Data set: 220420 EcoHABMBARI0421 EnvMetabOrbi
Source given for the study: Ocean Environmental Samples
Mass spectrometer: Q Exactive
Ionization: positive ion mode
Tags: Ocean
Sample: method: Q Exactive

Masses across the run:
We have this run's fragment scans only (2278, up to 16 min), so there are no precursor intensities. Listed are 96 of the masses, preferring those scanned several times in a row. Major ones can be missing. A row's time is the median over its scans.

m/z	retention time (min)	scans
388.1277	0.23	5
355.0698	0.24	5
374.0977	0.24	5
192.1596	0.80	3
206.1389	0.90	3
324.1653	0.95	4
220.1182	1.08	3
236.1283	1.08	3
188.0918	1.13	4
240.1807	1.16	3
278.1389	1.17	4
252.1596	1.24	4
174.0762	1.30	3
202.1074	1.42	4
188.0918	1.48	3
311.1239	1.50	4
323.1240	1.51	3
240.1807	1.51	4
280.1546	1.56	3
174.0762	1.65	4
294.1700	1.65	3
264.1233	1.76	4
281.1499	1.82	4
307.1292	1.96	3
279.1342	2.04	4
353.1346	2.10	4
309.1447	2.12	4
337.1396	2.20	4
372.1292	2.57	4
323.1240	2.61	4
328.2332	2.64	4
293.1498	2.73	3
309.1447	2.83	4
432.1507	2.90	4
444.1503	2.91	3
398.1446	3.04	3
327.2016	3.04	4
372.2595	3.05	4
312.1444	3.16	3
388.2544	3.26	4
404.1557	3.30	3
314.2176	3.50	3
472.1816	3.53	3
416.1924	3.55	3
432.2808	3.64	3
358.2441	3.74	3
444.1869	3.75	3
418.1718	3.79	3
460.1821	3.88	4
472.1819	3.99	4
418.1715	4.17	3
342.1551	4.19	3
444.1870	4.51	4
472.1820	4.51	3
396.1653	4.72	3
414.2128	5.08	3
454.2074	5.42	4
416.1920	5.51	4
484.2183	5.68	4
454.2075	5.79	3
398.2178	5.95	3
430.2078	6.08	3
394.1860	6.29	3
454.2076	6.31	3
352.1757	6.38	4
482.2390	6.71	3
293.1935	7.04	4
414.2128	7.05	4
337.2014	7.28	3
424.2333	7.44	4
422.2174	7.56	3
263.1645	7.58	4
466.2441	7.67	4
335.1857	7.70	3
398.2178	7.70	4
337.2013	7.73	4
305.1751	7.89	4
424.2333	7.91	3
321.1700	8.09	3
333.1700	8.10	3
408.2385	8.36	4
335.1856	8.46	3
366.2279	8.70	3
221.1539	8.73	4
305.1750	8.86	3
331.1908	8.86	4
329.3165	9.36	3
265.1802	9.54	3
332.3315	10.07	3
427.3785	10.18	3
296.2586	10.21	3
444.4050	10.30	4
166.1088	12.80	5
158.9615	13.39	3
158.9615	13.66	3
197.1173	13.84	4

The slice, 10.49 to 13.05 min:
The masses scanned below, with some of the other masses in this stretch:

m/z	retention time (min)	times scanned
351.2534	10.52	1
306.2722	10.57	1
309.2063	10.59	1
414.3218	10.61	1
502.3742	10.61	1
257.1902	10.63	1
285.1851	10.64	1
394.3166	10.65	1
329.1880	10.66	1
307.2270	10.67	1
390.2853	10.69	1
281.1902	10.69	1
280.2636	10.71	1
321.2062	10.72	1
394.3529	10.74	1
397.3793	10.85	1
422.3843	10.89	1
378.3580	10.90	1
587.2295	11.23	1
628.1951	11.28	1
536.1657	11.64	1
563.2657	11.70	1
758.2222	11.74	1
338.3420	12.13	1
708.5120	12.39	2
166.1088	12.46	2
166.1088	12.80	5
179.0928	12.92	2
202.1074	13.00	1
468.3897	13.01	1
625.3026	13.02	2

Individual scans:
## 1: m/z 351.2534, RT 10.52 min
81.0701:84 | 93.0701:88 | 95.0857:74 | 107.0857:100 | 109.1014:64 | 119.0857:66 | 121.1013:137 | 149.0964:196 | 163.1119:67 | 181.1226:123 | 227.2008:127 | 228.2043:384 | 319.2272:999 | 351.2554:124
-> Losses from the precursor: CH4O to 319.2272. Likely formula C21H34O4 ([M+H]+, ion C21H35O4+). Estimated probability 0.87.

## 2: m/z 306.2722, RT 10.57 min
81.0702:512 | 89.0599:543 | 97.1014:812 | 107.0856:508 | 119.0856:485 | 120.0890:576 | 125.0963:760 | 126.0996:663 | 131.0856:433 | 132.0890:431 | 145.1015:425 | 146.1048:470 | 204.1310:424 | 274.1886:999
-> Small ions: 97.1014 C7H13+, 89.0599 C4H9O2+, 81.0702 C6H9+. No confident formula. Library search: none.

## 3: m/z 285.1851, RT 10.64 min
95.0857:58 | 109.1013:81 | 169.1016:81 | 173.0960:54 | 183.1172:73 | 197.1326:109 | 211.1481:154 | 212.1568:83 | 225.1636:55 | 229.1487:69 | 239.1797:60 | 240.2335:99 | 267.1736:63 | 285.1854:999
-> The ion is C19H25O2+. Estimated probability 0.98.

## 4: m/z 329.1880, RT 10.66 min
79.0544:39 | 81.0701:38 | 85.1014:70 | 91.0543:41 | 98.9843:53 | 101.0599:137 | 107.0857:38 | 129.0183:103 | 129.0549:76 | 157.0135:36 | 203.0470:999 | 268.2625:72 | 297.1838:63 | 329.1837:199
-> Small ions: 129.0549 C6H9O3+, 129.0183 C5H5O4+, 101.0599 C5H9O2+, 85.1014 C6H13+. Candidate ion formulas, none certain: C17H30O4P+, score 0.15. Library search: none.

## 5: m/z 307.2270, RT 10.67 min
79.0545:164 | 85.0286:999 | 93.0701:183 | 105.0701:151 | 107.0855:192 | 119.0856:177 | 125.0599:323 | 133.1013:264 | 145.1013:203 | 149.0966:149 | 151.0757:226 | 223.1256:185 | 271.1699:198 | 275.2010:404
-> The ion is C19H31O3+. Estimated probability 1.00.

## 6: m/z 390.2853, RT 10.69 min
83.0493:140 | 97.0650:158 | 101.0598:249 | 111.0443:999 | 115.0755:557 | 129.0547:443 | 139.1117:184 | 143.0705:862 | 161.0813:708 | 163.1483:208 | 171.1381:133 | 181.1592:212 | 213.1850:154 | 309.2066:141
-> Likely formula C20H36O6 ([M+NH4]+, ion C20H40NO6+). Estimated probability 0.99.

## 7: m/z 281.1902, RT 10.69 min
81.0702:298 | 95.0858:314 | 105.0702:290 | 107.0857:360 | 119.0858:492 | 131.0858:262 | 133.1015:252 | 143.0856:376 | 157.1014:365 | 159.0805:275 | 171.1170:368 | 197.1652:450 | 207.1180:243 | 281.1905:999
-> The ion is C20H25O+. Estimated probability 1.00.

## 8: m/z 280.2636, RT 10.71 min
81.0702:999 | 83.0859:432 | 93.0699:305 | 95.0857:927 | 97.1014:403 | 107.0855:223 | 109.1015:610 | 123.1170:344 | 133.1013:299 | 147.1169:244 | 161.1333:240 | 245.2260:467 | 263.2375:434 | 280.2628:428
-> Losses from the precursor: NH3 to 263.2375, H2O + NH3 to 245.2260. Likely the lipid FA 18:2 amide (C18H33NO, [M+H]+). Estimated probability 0.78.

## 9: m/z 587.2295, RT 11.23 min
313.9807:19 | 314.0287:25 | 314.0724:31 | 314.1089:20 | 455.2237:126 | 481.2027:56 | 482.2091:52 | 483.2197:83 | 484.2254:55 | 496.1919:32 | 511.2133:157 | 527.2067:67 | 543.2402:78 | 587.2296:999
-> Losses from the precursor: CO2 to 543.2402. Likely formula C35H30N4O5 ([M+H]+, ion C35H31N4O5+). Estimated probability 0.72. Class: Tetrapyrroles and derivatives.
Chance of each structure for C35H30N4O5 [M+H]+: 0.44 C=CC1=C(C)c2cc3[nH]c(c(C=CC(=O)O)c3C)c3c4nc(cc5[nH]c(cc1n2)c(C)c5C=C)C(C)=C4C(=O)C3C(=O)OC; 0.56 not listed

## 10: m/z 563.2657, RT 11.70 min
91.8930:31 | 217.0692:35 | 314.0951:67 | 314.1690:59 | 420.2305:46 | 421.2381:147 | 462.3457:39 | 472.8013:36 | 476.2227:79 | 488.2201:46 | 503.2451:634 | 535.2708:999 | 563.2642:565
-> Losses from the precursor: CO to 535.2708, C2H4O2 to 503.2451. Best ion formula, uncertain: C34H35N4O4+. Estimated probability 0.82.
Chance of each structure for C34H34N4O4 [M+H]+: 0.20 C=CC1=C(C)c2cc3[nH]c(cc4nc(cc5[nH]c(cc1n2)c(C)c5CCC(=O)O)C(CCOC=O)=C4C)c(C)c3C=C; 0.80 not listed

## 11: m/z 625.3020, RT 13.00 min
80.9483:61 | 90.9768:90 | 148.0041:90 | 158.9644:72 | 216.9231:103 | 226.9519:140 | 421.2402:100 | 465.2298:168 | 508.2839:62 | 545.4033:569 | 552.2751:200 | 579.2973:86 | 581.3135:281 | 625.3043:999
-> Losses from the precursor: CO2 to 581.3135, CH2O2 to 579.2973. Likely formula C36H40N4O6 ([M+H]+, ion C36H41N4O6+). A better scan would help confirm this. Estimated probability 0.90.
Chance of each structure for C36H40N4O6 [M+H]+: 0.20 C=Cc1c(C)c2cc3nc(c(CC(=O)OC)c4nc(cc5[nH]c(cc1[nH]2)c(C)c5CC)C(C)=C4C(=O)O)C(CCC(=O)OC)C3C; 0.80 not listed

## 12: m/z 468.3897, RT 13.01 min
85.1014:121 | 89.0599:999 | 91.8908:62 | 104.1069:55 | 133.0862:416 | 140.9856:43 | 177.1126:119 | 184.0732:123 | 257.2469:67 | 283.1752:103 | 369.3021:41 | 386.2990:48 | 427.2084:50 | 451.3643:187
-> Losses from the precursor: NH3 to 451.3643. [M+NH4]+ of C24H50O7; a weak lead is Hexaethylene glycol monododecyl ether, CCCCCCCCCCCCOCCOCCOCCOCCOCCOCCO or something close to it. Estimated probability 0.61. Class: Organooxygen compounds.

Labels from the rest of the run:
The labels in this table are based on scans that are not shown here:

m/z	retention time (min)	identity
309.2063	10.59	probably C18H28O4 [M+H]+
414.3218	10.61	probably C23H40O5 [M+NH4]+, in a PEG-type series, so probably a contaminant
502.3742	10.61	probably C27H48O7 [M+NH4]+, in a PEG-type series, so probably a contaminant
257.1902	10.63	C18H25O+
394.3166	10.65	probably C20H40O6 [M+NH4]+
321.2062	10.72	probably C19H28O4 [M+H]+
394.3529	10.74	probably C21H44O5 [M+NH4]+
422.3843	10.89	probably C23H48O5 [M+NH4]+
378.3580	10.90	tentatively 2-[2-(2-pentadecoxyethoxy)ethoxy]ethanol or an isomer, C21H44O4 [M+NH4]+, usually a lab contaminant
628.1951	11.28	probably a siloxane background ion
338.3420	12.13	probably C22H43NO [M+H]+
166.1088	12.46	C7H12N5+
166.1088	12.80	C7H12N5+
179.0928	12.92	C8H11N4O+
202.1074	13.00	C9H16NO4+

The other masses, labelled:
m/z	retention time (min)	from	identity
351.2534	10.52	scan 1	probably C21H34O4 [M+H]+
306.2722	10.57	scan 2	not assigned
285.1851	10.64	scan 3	C19H25O2+
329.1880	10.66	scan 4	not assigned
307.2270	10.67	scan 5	C19H31O3+
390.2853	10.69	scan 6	probably C20H36O6 [M+NH4]+
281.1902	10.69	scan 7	C20H25O+
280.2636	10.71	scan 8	likely FA 18:2 amide, C18H33NO [M+H]+
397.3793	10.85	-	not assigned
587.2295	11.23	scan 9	probably C35H30N4O5 [M+H]+
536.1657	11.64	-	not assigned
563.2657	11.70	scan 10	tentatively C34H35N4O4+
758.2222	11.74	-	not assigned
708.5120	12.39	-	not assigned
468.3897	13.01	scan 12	tentatively Hexaethylene glycol monododecyl ether or an isomer, C24H50O7 [M+NH4]+, usually a lab contaminant
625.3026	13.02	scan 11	probably C36H40N4O6 [M+H]+